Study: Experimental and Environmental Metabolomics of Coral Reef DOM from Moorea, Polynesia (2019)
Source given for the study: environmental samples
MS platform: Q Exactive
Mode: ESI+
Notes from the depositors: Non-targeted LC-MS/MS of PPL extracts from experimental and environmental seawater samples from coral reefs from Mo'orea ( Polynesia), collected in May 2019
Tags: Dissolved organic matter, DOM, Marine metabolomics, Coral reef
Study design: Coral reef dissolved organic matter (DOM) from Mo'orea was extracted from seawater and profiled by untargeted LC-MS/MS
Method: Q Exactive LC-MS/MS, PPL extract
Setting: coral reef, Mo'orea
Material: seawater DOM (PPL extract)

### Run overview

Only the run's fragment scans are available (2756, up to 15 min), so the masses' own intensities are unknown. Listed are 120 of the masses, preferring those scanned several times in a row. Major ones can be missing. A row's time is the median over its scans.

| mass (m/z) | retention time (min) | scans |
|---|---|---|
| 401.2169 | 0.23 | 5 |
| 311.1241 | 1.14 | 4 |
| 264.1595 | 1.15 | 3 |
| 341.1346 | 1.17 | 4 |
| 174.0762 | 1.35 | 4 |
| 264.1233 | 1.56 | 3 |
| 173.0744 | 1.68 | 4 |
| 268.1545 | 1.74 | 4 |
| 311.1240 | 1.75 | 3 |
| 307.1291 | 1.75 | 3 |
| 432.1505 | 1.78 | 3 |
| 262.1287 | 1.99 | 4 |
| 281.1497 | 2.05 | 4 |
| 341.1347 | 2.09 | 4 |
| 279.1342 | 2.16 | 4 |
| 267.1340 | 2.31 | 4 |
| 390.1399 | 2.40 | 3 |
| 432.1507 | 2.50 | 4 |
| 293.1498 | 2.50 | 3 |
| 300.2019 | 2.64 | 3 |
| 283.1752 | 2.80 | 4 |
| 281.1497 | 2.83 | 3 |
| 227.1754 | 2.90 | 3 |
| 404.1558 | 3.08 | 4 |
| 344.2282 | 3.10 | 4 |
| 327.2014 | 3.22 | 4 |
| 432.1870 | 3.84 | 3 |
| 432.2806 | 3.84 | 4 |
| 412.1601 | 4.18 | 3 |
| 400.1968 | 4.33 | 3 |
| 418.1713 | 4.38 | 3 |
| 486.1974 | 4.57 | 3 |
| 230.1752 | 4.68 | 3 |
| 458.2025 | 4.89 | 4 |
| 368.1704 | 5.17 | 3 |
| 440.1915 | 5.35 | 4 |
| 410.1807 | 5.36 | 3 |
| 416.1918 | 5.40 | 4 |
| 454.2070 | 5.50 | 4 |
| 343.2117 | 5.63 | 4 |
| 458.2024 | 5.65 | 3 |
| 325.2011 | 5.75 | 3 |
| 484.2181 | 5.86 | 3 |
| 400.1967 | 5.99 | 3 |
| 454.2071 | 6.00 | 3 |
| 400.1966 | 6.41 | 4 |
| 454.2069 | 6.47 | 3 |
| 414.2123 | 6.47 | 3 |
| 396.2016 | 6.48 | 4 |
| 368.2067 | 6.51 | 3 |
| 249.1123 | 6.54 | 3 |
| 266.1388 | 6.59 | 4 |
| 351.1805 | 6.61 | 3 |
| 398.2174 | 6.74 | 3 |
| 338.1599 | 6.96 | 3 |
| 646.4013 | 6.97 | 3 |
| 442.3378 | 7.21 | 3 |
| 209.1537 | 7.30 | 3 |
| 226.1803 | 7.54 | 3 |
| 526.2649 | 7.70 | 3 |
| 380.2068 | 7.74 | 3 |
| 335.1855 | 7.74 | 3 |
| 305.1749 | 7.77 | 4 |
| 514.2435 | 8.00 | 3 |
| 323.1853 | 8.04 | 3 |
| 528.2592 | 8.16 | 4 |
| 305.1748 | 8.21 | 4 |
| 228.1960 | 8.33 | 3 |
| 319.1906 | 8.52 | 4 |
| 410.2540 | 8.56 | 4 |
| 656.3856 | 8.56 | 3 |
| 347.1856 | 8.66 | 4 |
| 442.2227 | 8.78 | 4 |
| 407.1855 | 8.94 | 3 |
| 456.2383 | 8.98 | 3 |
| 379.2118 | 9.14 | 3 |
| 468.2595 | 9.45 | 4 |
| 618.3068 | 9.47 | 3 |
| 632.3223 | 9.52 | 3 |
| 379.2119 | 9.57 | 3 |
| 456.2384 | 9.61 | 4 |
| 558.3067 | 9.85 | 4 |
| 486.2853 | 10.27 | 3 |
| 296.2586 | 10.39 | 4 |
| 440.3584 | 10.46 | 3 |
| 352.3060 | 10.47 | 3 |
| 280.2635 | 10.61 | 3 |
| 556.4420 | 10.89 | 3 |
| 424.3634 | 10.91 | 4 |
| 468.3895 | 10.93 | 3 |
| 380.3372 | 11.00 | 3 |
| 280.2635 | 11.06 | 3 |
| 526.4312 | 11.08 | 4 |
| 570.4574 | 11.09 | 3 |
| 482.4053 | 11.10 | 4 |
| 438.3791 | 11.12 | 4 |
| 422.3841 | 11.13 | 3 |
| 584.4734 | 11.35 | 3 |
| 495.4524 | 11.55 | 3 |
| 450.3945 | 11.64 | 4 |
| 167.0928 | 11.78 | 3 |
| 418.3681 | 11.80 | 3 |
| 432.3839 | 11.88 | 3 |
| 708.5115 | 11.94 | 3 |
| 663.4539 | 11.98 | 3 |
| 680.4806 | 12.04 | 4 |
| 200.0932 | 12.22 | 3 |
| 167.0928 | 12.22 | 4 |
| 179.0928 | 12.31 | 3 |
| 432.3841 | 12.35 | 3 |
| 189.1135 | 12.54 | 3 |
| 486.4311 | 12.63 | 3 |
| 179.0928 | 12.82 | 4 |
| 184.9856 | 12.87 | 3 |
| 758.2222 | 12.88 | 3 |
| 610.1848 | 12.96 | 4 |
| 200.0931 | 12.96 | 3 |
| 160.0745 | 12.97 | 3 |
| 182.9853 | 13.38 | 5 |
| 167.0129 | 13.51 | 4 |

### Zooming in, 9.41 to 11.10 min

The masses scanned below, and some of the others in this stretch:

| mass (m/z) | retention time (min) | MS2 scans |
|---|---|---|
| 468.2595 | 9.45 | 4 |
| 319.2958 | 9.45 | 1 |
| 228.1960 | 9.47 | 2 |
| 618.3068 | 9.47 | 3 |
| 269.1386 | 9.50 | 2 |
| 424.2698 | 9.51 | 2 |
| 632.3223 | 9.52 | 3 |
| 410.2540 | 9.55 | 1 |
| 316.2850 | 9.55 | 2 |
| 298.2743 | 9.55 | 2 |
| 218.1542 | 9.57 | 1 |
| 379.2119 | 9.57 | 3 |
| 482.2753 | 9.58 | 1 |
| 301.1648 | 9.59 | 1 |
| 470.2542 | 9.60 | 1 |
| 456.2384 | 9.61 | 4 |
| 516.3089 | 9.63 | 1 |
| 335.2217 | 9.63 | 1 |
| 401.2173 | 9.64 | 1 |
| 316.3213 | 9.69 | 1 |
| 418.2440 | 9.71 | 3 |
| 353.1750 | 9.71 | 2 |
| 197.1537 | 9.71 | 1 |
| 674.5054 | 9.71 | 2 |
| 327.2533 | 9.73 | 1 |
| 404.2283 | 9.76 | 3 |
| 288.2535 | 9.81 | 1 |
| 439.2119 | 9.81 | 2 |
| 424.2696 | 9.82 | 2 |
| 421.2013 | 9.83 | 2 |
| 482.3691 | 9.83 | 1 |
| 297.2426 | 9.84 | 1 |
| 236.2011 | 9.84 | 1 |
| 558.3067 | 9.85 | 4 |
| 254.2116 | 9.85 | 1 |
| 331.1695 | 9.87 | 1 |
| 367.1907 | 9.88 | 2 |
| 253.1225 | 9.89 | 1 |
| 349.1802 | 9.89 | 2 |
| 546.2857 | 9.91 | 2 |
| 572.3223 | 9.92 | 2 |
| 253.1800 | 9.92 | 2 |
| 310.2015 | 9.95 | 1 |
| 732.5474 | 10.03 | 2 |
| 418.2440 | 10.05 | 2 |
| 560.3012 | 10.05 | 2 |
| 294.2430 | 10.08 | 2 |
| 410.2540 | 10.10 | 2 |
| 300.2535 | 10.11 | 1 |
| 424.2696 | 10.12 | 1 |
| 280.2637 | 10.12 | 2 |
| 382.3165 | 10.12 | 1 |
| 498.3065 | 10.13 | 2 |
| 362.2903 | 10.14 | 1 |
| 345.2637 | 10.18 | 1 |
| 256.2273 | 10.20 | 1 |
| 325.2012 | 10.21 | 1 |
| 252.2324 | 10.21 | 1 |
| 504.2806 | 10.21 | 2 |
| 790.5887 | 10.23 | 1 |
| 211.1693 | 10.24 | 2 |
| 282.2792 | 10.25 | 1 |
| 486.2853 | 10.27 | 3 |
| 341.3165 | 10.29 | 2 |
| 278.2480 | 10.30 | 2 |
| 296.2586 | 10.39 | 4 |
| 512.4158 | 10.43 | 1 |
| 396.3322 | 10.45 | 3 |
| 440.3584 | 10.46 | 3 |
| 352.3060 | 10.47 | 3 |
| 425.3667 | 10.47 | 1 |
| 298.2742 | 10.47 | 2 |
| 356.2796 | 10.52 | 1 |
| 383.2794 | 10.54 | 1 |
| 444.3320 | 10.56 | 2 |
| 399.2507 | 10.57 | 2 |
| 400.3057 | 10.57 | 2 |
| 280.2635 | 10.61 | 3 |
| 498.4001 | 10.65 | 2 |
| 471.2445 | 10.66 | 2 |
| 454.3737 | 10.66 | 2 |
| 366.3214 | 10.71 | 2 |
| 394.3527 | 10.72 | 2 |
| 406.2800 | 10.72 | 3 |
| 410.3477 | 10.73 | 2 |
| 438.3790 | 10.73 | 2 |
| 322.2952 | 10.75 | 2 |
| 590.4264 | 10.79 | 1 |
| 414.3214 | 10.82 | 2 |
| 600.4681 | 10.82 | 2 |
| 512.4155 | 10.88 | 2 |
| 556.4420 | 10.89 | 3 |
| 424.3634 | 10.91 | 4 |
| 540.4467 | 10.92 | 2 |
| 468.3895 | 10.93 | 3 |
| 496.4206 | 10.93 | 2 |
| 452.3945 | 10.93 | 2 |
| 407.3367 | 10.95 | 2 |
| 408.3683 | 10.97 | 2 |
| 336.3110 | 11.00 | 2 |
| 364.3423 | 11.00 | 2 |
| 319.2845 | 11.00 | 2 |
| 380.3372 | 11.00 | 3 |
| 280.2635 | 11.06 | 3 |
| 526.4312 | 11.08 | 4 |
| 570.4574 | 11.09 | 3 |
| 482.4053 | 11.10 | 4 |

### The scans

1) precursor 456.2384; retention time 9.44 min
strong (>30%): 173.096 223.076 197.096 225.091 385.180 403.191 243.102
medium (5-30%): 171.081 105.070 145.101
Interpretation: Likely formula C26H30O6 ([M+NH4]+, ion C26H34NO6+).
Assigned peaks:
  105.070 = C8H9+
  145.101 = C11H13+
  171.081 = C12H11O+
  173.096 = C12H13O+
  197.096 = C14H13O+
  223.076 = C15H11O2+
  225.091 = C15H13O2+
  243.102 = C15H15O3+
  385.180 = C26H25O3+
  403.191 = C26H27O4+ (2 H2O + NH3 lost)

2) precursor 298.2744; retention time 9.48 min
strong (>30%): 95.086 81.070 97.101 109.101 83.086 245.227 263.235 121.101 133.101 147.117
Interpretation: Composition C18H36NO2+; not identified further.
Assigned peaks:
  81.070 = C6H9+
  83.086 = C6H11+
  95.086 = C7H11+
  97.101 = C7H13+
  109.101 = C8H13+
  121.101 = C9H13+
  133.101 = C10H13+
  147.117 = C11H15+
  245.227 = C18H29+ (2 H2O + NH3 lost)

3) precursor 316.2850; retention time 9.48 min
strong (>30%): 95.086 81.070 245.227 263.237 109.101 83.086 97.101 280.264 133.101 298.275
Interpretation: Composition C18H38NO3+; not identified further.
Assigned peaks:
  81.070 = C6H9+
  83.086 = C6H11+
  95.086 = C7H11+
  97.101 = C7H13+
  109.101 = C8H13+
  133.101 = C10H13+
  245.227 = C18H29+
  263.237 = C18H31O+ (2 H2O + NH3 lost)
  280.264 = C18H34NO+ (2 H2O lost)

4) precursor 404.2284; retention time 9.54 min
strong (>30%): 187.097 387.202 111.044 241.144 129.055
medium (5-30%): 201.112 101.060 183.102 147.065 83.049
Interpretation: Likely formula C19H30O8 ([M+NH4]+, ion C19H34NO8+).
Assigned peaks:
  83.049 = C5H7O+
  101.060 = C5H9O2+
  111.044 = C6H7O2+
  129.055 = C6H9O3+
  147.065 = C6H11O4+
  183.102 = C10H15O3+
  187.097 = C9H15O4+
  201.112 = C10H17O4+
  241.144 = C13H21O4+
  387.202 = C19H31O8+ (NH3 lost)

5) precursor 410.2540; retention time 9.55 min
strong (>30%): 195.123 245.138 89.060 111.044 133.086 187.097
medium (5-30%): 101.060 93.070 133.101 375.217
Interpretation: Composition C22H36NO6+; not identified further.
Assigned peaks:
  93.070 = C7H9+
  101.060 = C5H9O2+
  111.044 = C6H7O2+
  133.101 = C10H13+
  187.097 = C9H15O4+
  195.123 = C8H19O5+
  245.138 = C12H21O5+
  375.217 = C22H31O5+ (H2O + NH3 lost)

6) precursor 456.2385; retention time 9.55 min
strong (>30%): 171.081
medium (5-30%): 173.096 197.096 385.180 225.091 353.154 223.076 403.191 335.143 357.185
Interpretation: Likely formula C26H30O6 ([M+NH4]+, ion C26H34NO6+).
Assigned peaks:
  171.081 = C12H11O+
  173.096 = C12H13O+
  197.096 = C14H13O+
  223.076 = C15H11O2+
  225.091 = C15H13O2+
  353.154 = C25H21O2+
  357.185 = C25H25O2+
  385.180 = C26H25O3+
  403.191 = C26H27O4+ (2 H2O + NH3 lost)

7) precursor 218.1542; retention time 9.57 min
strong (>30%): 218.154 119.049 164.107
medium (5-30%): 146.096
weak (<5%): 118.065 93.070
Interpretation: Likely formula C14H19NO ([M+H]+, ion C14H20NO+).
Assigned peaks:
  118.065 = C8H8N+
  119.049 = C8H7O+ (C6H13N lost)
  146.096 = C10H12N+ (C4H8O lost)
  164.107 = C10H14NO+ (C4H6 lost)
  218.154 = C14H20NO+ (precursor)

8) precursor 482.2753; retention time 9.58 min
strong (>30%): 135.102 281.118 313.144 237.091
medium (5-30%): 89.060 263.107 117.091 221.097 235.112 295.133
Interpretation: Likely formula C25H36O8 ([M+NH4]+, ion C25H40NO8+).
Assigned peaks:
  89.060 = C4H9O2+
  117.091 = C6H13O2+
  135.102 = C6H15O3+
  221.097 = C16H13O+
  235.112 = C17H15O+
  237.091 = C16H13O2+
  263.107 = C18H15O2+

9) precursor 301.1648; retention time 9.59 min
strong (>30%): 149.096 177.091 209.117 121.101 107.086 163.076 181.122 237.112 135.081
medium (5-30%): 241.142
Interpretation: Likely formula C15H24O6 ([M+H]+, ion C15H25O6+).
Assigned peaks:
  107.086 = C8H11+
  121.101 = C9H13+
  135.081 = C9H11O+
  149.096 = C10H13O+
  163.076 = C10H11O2+
  181.122 = C11H17O2+
  209.117 = C12H17O3+ (C3H8O3 lost)
  237.112 = C13H17O4+

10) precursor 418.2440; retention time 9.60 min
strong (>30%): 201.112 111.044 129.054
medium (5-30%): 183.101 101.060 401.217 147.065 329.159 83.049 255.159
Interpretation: Tentative: (AA-BD)2 cylic (C20H32O8, [M+NH4]+), O=C1CCCCC(=O)OCCCCOC(=O)CCCCC(=O)OCCCCO1, or a close isomer.
Assigned peaks:
  83.049 = C5H7O+
  101.060 = C5H9O2+
  111.044 = C6H7O2+
  129.054 = C6H9O3+
  147.065 = C6H11O4+
  183.101 = C10H15O3+
  201.112 = C10H17O4+
  255.159 = C14H23O4+
  401.217 = C20H33O8+ (NH3 lost)

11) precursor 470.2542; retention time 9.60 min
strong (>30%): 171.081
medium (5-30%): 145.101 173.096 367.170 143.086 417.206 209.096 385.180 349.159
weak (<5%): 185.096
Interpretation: Likely formula C27H32O6 ([M+NH4]+, ion C27H36NO6+).
Assigned peaks:
  143.086 = C11H11+
  145.101 = C11H13+
  171.081 = C12H11O+
  173.096 = C12H13O+
  185.096 = C13H13O+
  209.096 = C15H13O+
  367.170 = C26H23O2+
  385.180 = C26H25O3+
  417.206 = C27H29O4+ (2 H2O + NH3 lost)

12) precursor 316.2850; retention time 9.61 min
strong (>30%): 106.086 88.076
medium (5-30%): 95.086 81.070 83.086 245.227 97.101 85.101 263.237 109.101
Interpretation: Composition C18H38NO3+; not identified further.
Assigned peaks:
  81.070 = C6H9+
  83.086 = C6H11+
  85.101 = C6H13+
  95.086 = C7H11+
  97.101 = C7H13+
  109.101 = C8H13+
  245.227 = C18H29+
  263.237 = C18H31O+ (2 H2O + NH3 lost)

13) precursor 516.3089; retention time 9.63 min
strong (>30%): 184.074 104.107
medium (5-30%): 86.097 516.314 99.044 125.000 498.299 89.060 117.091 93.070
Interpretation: [M+H]+ of LPC 18:4, C26H46NO7P (rule-based lipid annotation).
Assigned peaks:
  86.097 = C5H12N+
  93.070 = C7H9+
  99.044 = C5H7O2+
  104.107 = C5H14NO+
  117.091 = C6H13O2+
  125.000 = C2H6O4P+
  184.074 = C5H15NO4P+
  498.299 = C26H45NO6P+ (H2O lost)
  516.314 = C26H47NO7P+ (precursor)

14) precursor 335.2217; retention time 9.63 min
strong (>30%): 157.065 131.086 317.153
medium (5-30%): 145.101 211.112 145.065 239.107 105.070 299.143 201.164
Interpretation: Likely formula C20H30O4 ([M+H]+, ion C20H31O4+).
Assigned peaks:
  105.070 = C8H9+
  131.086 = C10H11+
  145.065 = C10H9O+
  145.101 = C11H13+
  157.065 = C11H9O+
  201.164 = C15H21+

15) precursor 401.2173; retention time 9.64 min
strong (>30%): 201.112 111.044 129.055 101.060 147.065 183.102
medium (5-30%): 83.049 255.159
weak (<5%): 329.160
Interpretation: Comes out with scan 10, and together they fit one molecule, C20H32O8, as [M+NH4]+ there and [M+H]+ here. The ion is then C20H33O8+.
Assigned peaks:
  83.049 = C5H7O+
  101.060 = C5H9O2+
  111.044 = C6H7O2+
  129.055 = C6H9O3+
  147.065 = C6H11O4+
  183.102 = C10H15O3+
  201.112 = C10H17O4+
  255.159 = C14H23O4+

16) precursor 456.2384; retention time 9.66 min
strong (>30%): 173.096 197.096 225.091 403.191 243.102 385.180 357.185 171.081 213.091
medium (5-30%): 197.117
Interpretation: Composition C26H34NO6+; not identified further.
Assigned peaks:
  171.081 = C12H11O+
  173.096 = C12H13O+
  197.096 = C14H13O+
  197.117 = C11H17O3+
  213.091 = C14H13O2+
  225.091 = C15H13O2+
  243.102 = C15H15O3+
  357.185 = C25H25O2+
  385.180 = C26H25O3+
  403.191 = C26H27O4+ (2 H2O + NH3 lost)

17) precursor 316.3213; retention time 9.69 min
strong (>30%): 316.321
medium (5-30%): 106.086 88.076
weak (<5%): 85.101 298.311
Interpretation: Composition C19H42NO2+; not identified further.
Assigned peaks:
  85.101 = C6H13+
  298.311 = C19H40NO+ (H2O lost)
  316.321 = C19H42NO2+ (precursor)

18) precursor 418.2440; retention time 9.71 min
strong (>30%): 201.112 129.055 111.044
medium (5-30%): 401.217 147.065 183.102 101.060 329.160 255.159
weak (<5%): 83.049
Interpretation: Level 3: C20H32O8 | [M+NH4]+ | (AA-BD)2 cylic or isomer | C1(=O)CCCCC(=O)OCCCCOC(=O)CCCCC(=O)OCCCCO1.
Assigned peaks:
  83.049 = C5H7O+
  101.060 = C5H9O2+
  111.044 = C6H7O2+
  129.055 = C6H9O3+
  147.065 = C6H11O4+
  183.102 = C10H15O3+
  201.112 = C10H17O4+
  255.159 = C14H23O4+
  401.217 = C20H33O8+ (NH3 lost)

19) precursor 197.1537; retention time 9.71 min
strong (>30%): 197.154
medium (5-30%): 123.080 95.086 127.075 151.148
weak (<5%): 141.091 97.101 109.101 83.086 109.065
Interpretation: Likely formula C12H20O2 ([M+H]+, ion C12H21O2+).
Assigned peaks:
  83.086 = C6H11+
  95.086 = C7H11+
  97.101 = C7H13+
  109.065 = C7H9O+ (C5H12O lost)
  109.101 = C8H13+ (C4H8O2 lost)
  123.080 = C8H11O+ (C4H10O lost)
  127.075 = C7H11O2+ (C5H10 lost)
  141.091 = C8H13O2+ (C4H8 lost)
  151.148 = C11H19+ (CH2O2 lost)
  197.154 = C12H21O2+ (precursor)
Possible structures for C12H20O2 [M+H]+ (probability):
  3,4,5-Trimethyl-5-pentyl-5H-furan-2-one, CCCCCC1(C)OC(=O)C(C)=C1C, p=9%
  2-hexyl-2,5-dimethylfuran-3-one, CCCCCCC1(C)OC(C)=CC1=O, p=4%
  4-hexyl-5,5-dimethylfuran-2-one, CCCCCCC1=CC(=O)OC1(C)C, p=3%
  none of these, p=84%

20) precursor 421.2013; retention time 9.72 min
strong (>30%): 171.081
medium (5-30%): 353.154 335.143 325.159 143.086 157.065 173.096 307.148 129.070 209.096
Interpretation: Likely formula C26H28O5 ([M+H]+, ion C26H29O5+).
Assigned peaks:
  129.070 = C10H9+
  143.086 = C11H11+
  157.065 = C11H9O+
  171.081 = C12H11O+
  173.096 = C12H13O+
  209.096 = C15H13O+
  307.148 = C24H19+
  325.159 = C24H21O+
  335.143 = C25H19O+
  353.154 = C25H21O2+

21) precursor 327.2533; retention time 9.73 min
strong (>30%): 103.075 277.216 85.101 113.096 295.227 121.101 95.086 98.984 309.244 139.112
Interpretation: Likely formula C19H34O4 ([M+H]+, ion C19H35O4+).
Assigned peaks:
  85.101 = C6H13+
  95.086 = C7H11+
  103.075 = C5H11O2+
  113.096 = C7H13O+
  121.101 = C9H13+
  139.112 = C9H15O+
  277.216 = C18H29O2+
  295.227 = C18H31O3+ (CH4O lost)

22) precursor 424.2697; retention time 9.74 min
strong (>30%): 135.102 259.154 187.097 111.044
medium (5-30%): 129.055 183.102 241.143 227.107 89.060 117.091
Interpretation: Tentative composition C23H38NO6+.
Assigned peaks:
  111.044 = C6H7O2+
  117.091 = C6H13O2+
  129.055 = C6H9O3+
  135.102 = C6H15O3+
  183.102 = C10H15O3+
  187.097 = C9H15O4+
  227.107 = C15H15O2+
  241.143 = C13H21O4+
  259.154 = C13H23O5+

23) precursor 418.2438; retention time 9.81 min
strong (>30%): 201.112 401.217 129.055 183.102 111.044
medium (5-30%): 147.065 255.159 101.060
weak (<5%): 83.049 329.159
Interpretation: Composition C20H36NO8+; not identified further.
Assigned peaks:
  83.049 = C5H7O+
  101.060 = C5H9O2+
  111.044 = C6H7O2+
  129.055 = C6H9O3+
  147.065 = C6H11O4+
  183.102 = C10H15O3+
  201.112 = C10H17O4+
  255.159 = C14H23O4+
  329.159 = C16H25O7+ (C4H11NO lost)
  401.217 = C20H33O8+ (NH3 lost)

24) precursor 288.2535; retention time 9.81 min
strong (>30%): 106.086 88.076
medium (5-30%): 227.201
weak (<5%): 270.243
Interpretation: Lauryl diethanolamide, CCCCCCCCCCCC(=O)N(CCO)CCO or a close isomer (C16H33NO3, [M+H]+).
Assigned peaks:
  88.076 = C4H10NO+
  106.086 = C4H12NO2+
  227.201 = C14H27O2+ (C2H7NO lost)
Possible structures for C16H33NO3 [M+H]+ (probability):
  Lauryl diethanolamide, CCCCCCCCCCCC(=O)N(CCO)CCO, p=10%
  none of these, p=90%

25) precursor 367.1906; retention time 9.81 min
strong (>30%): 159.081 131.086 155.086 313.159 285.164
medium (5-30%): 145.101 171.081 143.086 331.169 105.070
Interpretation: Composition C23H27O4+; not identified further.
Assigned peaks:
  105.070 = C8H9+
  131.086 = C10H11+
  143.086 = C11H11+
  145.101 = C11H13+
  155.086 = C12H11+
  159.081 = C11H11O+
  171.081 = C12H11O+
  285.164 = C22H21+
  313.159 = C23H21O+ (3 H2O lost)
  331.169 = C23H23O2+ (2 H2O lost)

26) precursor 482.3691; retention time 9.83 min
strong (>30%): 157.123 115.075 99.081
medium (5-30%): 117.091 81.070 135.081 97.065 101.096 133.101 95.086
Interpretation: Likely formula C24H48O8 ([M+NH4]+, ion C24H52NO8+).
Assigned peaks:
  81.070 = C6H9+
  95.086 = C7H11+
  97.065 = C6H9O+
  99.081 = C6H11O+
  101.096 = C6H13O+
  115.075 = C6H11O2+
  117.091 = C6H13O2+
  133.101 = C10H13+
  135.081 = C9H11O+
  157.123 = C9H17O2+

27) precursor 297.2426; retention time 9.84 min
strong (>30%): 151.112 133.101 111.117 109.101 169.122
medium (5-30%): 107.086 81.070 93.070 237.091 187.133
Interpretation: Composition C18H33O3+; not identified further.
Assigned peaks:
  81.070 = C6H9+
  93.070 = C7H9+
  107.086 = C8H11+
  109.101 = C8H13+
  111.117 = C8H15+
  133.101 = C10H13+
  151.112 = C10H15O+
  169.122 = C10H17O2+
  187.133 = C10H19O3+

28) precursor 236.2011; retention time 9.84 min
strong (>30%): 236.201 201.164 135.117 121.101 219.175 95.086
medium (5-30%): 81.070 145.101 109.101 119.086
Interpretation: Composition C15H26NO+; not identified further.
Assigned peaks:
  81.070 = C6H9+
  95.086 = C7H11+
  109.101 = C8H13+
  119.086 = C9H11+
  121.101 = C9H13+
  135.117 = C10H15+
  201.164 = C15H21+ (H2O + NH3 lost)
  219.175 = C15H23O+ (NH3 lost)
  236.201 = C15H26NO+ (precursor)

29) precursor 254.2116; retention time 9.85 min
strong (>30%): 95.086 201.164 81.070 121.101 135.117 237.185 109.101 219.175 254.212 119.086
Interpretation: Composition C15H28NO2+; not identified further.
Assigned peaks:
  81.070 = C6H9+
  95.086 = C7H11+
  109.101 = C8H13+
  119.086 = C9H11+
  121.101 = C9H13+
  135.117 = C10H15+
  201.164 = C15H21+ (2 H2O + NH3 lost)
  219.175 = C15H23O+ (H2O + NH3 lost)
  237.185 = C15H25O2+ (NH3 lost)
  254.212 = C15H28NO2+ (precursor)

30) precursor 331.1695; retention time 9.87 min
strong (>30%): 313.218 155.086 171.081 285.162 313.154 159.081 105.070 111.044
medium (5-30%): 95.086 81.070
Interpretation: Composition C23H23O2+; not identified further. This ion alone may not settle the call.
Assigned peaks:
  81.070 = C6H9+
  95.086 = C7H11+
  105.070 = C8H9+
  111.044 = C6H7O2+
  155.086 = C12H11+
  159.081 = C11H11O+
  171.081 = C12H11O+

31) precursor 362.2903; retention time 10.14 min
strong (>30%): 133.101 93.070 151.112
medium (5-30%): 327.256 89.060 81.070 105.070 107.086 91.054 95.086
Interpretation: Likely formula C19H36O5 ([M+NH4]+, ion C19H40NO5+).
Assigned peaks:
  81.070 = C6H9+
  91.054 = C7H7+
  93.070 = C7H9+
  95.086 = C7H11+
  105.070 = C8H9+
  107.086 = C8H11+
  133.101 = C10H13+
  151.112 = C10H15O+

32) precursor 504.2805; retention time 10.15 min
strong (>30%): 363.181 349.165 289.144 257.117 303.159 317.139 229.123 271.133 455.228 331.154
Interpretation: Tentative composition C24H42NO10+. This scan alone may not settle the call. Some main peaks are unassigned, so the spectrum may be mixed.

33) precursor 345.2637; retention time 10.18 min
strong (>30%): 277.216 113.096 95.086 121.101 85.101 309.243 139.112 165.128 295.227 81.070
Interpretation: Appears at about the same time as scan 31, and the two masses fit one molecule, C19H36O5, as [M+NH4]+ there and [M+H]+ here. A weak lead: FA 18:1;O3 methyl ester, C19H36O5, [M+H]+.
Assigned peaks:
  81.070 = C6H9+
  85.101 = C6H13+
  95.086 = C7H11+
  113.096 = C7H13O+
  121.101 = C9H13+
  139.112 = C9H15O+
  165.128 = C11H17O+
  277.216 = C18H29O2+
  295.227 = C18H31O3+
  309.243 = C19H33O3+ (2 H2O lost)

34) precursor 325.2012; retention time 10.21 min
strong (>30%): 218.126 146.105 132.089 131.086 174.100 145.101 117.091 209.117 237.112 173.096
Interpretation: Tentative composition C18H29O5+. This scan alone may not settle the call. Some main peaks are unassigned, so the spectrum may be mixed.

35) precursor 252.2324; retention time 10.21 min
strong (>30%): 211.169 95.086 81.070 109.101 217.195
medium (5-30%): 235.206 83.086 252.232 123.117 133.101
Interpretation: Composition C16H30NO+; not identified further.
Assigned peaks:
  81.070 = C6H9+
  83.086 = C6H11+
  95.086 = C7H11+
  109.101 = C8H13+
  123.117 = C9H15+
  133.101 = C10H13+
  217.195 = C16H25+ (H2O + NH3 lost)
  235.206 = C16H27O+ (NH3 lost)
  252.232 = C16H30NO+ (precursor)

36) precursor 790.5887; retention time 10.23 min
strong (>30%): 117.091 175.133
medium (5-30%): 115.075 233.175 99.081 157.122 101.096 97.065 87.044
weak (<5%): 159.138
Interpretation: [M+NH4]+ of C39H80O14, probably CC(O)COC(C)COC(C)COC(C)COC(C)COC(C)COC(C)COC(C)COC(C)COC(C)COC(C)COC(C)COC(C)CO.
Assigned peaks:
  87.044 = C4H7O2+
  97.065 = C6H9O+
  99.081 = C6H11O+
  101.096 = C6H13O+
  115.075 = C6H11O2+
  117.091 = C6H13O2+
  157.122 = C9H17O2+
  175.133 = C9H19O3+
  233.175 = C12H25O4+
Possible structures for C39H80O14 [M+NH4]+ (probability):
  CC(O)COC(C)COC(C)COC(C)COC(C)COC(C)COC(C)COC(C)COC(C)COC(C)COC(C)COC(C)COC(C)CO, p=76%
  none of these, p=24%

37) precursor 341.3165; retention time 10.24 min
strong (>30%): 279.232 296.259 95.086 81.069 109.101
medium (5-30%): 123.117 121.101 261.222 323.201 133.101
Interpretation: Tentative composition C20H41N2O2+. This ion alone may not settle the call.
Assigned peaks:
  81.069 = C6H9+
  95.086 = C7H11+
  109.101 = C8H13+
  121.101 = C9H13+
  123.117 = C9H15+
  133.101 = C10H13+
  296.259 = C18H34NO2+ (C2H7N lost)

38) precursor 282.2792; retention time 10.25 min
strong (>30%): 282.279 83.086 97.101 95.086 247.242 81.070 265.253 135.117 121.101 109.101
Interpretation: A weak lead: FA 18:1 amide, C18H35NO, [M+H]+.
Assigned peaks:
  81.070 = C6H9+
  83.086 = C6H11+
  95.086 = C7H11+
  97.101 = C7H13+
  109.101 = C8H13+
  121.101 = C9H13+
  135.117 = C10H15+
  247.242 = C18H31+ (H2O + NH3 lost)
  265.253 = C18H33O+ (NH3 lost)
  282.279 = C18H36NO+ (precursor)

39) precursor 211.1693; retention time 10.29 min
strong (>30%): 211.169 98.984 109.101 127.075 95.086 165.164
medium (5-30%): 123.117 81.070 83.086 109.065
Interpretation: Likely formula C13H22O2 ([M+H]+, ion C13H23O2+).
Assigned peaks:
  81.070 = C6H9+
  83.086 = C6H11+
  95.086 = C7H11+
  109.065 = C7H9O+
  109.101 = C8H13+
  123.117 = C9H15+ (C4H8O2 lost)
  127.075 = C7H11O2+ (C6H12 lost)
  165.164 = C12H21+ (CH2O2 lost)
  211.169 = C13H23O2+ (precursor)

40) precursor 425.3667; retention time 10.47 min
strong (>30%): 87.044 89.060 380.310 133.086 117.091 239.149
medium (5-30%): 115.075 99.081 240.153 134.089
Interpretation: [M+NH4]+ of C22H46O6; a weak lead is Laureth-5, CCCCCCCCCCCCOCCOCCOCCOCCOCCO or something close to it. What was isolated is the M+1 isotope of that ion.

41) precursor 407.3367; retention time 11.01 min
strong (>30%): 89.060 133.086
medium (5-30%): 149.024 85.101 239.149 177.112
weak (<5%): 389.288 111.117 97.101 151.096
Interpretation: Tentative: Laureth-5 (C22H46O6, [M+H]+), CCCCCCCCCCCCOCCOCCOCCOCCOCCO, or a close isomer. Chain, branch and double-bond positions are not determined.
Assigned peaks:
  85.101 = C6H13+
  97.101 = C7H13+
  111.117 = C8H15+
  151.096 = C6H15O4+
  239.149 = C10H23O6+

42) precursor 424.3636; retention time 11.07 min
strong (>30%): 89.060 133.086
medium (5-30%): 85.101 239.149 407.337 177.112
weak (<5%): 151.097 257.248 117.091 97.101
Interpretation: Comes out with scan 41, and the two masses fit one molecule, C22H46O6, as [M+H]+ there and [M+NH4]+ here. [M+NH4]+ of C22H46O6; probably Laureth-5, CCCCCCCCCCCCOCCOCCOCCOCCOCCO or a near isomer.
Assigned peaks:
  85.101 = C6H13+
  151.097 = C6H15O4+
  239.149 = C10H23O6+
  407.337 = C22H47O6+ (NH3 lost)

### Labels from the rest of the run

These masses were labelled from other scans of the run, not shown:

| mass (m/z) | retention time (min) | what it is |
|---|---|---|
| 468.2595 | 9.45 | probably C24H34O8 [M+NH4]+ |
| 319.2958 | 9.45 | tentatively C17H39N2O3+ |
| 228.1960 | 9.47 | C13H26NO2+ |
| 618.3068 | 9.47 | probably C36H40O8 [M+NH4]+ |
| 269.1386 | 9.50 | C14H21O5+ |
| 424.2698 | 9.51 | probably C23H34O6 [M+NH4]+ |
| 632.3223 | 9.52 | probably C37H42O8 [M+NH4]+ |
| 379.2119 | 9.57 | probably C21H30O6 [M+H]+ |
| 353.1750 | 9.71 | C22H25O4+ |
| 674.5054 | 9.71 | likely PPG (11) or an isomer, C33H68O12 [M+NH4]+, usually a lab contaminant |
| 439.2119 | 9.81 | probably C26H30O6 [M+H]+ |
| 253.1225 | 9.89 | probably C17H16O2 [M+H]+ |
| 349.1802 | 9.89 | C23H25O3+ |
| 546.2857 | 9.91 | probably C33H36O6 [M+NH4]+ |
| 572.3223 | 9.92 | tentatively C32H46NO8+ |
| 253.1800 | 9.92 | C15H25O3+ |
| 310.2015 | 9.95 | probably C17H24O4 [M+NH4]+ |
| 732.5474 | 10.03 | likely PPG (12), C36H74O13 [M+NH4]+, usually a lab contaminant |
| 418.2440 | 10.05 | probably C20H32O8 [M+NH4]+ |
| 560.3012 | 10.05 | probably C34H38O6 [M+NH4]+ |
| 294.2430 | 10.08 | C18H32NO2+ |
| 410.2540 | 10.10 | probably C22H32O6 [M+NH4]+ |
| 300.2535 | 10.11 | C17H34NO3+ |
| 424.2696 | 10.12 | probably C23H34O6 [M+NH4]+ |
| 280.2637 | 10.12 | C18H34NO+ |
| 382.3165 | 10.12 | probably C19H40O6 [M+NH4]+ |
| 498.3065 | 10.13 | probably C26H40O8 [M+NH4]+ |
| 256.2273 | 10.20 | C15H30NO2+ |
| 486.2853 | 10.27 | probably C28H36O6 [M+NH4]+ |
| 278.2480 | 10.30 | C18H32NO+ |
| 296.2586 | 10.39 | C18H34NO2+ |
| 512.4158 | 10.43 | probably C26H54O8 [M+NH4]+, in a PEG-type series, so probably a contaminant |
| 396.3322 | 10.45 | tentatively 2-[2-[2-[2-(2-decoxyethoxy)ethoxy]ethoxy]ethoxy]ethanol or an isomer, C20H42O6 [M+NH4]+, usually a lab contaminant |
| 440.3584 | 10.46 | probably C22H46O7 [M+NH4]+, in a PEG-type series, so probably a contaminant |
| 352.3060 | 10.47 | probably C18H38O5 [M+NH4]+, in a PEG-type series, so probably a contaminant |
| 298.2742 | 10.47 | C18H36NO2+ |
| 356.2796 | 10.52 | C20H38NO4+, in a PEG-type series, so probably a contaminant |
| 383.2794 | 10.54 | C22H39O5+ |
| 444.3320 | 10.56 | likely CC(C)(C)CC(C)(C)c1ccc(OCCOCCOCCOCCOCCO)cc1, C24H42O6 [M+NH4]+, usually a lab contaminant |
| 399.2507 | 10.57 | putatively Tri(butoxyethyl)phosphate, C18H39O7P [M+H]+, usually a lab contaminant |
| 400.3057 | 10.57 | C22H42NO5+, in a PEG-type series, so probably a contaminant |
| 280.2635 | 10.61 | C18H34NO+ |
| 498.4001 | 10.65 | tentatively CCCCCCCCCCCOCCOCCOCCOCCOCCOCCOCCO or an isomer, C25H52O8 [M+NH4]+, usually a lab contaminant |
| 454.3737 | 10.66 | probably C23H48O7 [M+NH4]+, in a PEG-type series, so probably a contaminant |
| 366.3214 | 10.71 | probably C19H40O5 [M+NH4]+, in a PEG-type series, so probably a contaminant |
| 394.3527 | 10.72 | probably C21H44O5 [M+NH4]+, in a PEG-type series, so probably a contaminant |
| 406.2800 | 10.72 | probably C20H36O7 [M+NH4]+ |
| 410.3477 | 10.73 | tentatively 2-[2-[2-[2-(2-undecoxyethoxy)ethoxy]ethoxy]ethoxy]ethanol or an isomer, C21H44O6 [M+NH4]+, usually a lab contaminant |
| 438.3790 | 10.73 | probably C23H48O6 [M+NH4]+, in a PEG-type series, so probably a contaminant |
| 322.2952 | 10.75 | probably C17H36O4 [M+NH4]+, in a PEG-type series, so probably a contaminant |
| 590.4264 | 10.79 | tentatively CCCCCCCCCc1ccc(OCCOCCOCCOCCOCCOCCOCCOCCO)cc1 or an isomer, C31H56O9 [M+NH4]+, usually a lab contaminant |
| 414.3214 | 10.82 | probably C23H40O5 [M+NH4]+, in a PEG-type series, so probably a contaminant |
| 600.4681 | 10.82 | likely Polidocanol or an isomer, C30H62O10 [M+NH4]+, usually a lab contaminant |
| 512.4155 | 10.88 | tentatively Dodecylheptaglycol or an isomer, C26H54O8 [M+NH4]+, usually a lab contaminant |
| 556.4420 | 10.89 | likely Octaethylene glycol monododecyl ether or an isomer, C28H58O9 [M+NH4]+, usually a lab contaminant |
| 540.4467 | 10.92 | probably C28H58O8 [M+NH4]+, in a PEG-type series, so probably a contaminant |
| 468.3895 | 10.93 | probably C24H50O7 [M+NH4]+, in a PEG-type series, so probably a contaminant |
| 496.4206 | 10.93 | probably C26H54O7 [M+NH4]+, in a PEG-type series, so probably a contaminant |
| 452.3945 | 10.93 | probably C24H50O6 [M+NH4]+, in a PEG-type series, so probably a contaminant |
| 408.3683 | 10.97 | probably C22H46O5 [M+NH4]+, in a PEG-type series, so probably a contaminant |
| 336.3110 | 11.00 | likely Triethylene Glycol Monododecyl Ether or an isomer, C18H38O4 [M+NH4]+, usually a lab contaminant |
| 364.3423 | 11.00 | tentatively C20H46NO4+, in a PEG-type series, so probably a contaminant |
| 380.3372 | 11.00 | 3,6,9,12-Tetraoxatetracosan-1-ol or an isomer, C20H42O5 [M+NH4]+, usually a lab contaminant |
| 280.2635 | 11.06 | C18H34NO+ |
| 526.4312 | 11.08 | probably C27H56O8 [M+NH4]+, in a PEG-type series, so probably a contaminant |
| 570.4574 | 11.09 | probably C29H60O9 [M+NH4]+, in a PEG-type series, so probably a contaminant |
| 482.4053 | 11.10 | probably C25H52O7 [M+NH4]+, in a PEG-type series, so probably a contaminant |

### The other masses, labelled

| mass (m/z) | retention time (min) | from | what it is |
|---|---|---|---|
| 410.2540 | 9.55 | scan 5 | C22H36NO6+ |
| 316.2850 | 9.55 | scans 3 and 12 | C18H38NO3+ |
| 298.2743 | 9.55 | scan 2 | C18H36NO2+ |
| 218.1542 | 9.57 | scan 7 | probably C14H19NO [M+H]+ |
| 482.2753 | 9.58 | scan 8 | probably C25H36O8 [M+NH4]+ |
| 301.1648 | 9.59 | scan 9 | probably C15H24O6 [M+H]+ |
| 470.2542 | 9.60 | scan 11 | probably C27H32O6 [M+NH4]+ |
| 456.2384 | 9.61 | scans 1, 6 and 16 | probably C26H30O6 [M+NH4]+ |
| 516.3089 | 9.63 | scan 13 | LPC 18:4, C26H46NO7P [M+H]+ |
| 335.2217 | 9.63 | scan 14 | probably C20H30O4 [M+H]+ |
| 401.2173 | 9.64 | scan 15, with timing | probably [M+H]+ of the molecule that gives 418.2440 (tentatively (AA-BD)2 cylic or an isomer), usually a lab contaminant |
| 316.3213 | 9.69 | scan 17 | C19H42NO2+ |
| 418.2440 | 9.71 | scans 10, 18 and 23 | tentatively (AA-BD)2 cylic or an isomer, C20H32O8 [M+NH4]+, usually a lab contaminant |
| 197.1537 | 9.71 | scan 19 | probably C12H20O2 [M+H]+ |
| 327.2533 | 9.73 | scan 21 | probably C19H34O4 [M+H]+ |
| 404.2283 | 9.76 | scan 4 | probably C19H30O8 [M+NH4]+ |
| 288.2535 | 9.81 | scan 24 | Lauryl diethanolamide or an isomer, C16H33NO3 [M+H]+, usually a lab contaminant |
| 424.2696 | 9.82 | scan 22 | tentatively C23H38NO6+ |
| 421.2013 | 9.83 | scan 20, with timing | probably [M+H-H2O]+ of the molecule that gives 439.2119 (C26H30O6) |
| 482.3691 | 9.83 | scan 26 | probably C24H48O8 [M+NH4]+ |
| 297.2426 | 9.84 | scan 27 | C18H33O3+ |
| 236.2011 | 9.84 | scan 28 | C15H26NO+ |
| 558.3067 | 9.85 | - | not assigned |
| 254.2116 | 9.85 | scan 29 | C15H28NO2+ |
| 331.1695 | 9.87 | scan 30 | probably C23H23O2+ |
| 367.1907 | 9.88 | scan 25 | C23H27O4+ |
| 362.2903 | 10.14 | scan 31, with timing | probably [M+NH4]+ of the molecule that gives 345.2637 (tentatively FA 18:1;O3 methyl ester) |
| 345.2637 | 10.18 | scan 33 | tentatively FA 18:1;O3 methyl ester, C19H36O5 [M+H]+ |
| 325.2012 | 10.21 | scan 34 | tentatively C18H29O5+ (the spectrum may be mixed) |
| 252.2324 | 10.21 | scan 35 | C16H30NO+ |
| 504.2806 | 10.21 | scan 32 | tentatively C24H42NO10+ (the spectrum may be mixed) |
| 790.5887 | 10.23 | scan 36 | likely CC(O)COC(C)COC(C)COC(C)COC(C)COC(C)COC(C)COC(C)COC(C)COC(C)COC(C)COC(C)COC(C)CO, C39H80O14 [M+NH4]+, usually a lab contaminant |
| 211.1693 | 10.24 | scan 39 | probably C13H22O2 [M+H]+ |
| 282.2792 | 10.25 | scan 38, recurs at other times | tentatively FA 18:1 amide, C18H35NO [M+H]+, usually a lab contaminant (perhaps background, or a peak's tail) |
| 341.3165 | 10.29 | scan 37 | tentatively C20H41N2O2+ |
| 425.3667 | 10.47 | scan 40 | perhaps an isotope peak of C22H50NO6+ |
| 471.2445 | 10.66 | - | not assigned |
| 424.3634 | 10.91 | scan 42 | likely Laureth-5 or an isomer, C22H46O6 [M+NH4]+, usually a lab contaminant |
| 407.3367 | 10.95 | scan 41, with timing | probably [M+H]+ of the molecule that gives 424.3634 (likely Laureth-5 or an isomer), usually a lab contaminant |
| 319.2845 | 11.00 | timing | probably [M+H]+ of the molecule that gives 336.3110 (likely Triethylene Glycol Monododecyl Ether or an isomer), usually a lab contaminant |

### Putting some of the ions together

- At 9.71 min, 2 masses probably come from one molecule, tentatively (AA-BD)2 cylic or an isomer (C20H32O8), usually a lab contaminant: 418.2440 [M+NH4]+ and 401.2173 [M+H]+.
- At 9.81 min, 2 masses probably come from one molecule, C26H30O6: 439.2119 [M+H]+ and 421.2013 [M+H-H2O]+.
- At 10.18 min, 2 masses probably come from one molecule, tentatively FA 18:1;O3 methyl ester (C19H36O5): 345.2637 [M+H]+ and 362.2903 [M+NH4]+.
- At 10.91 min, 2 masses probably come from one molecule, likely Laureth-5 or an isomer (C22H46O6), usually a lab contaminant: 424.3634 [M+NH4]+ and 407.3367 [M+H]+.
- At 11.00 min, 2 masses probably come from one molecule, likely Triethylene Glycol Monododecyl Ether or an isomer (C18H38O4), usually a lab contaminant: 336.3110 [M+NH4]+ and 319.2845 [M+H]+.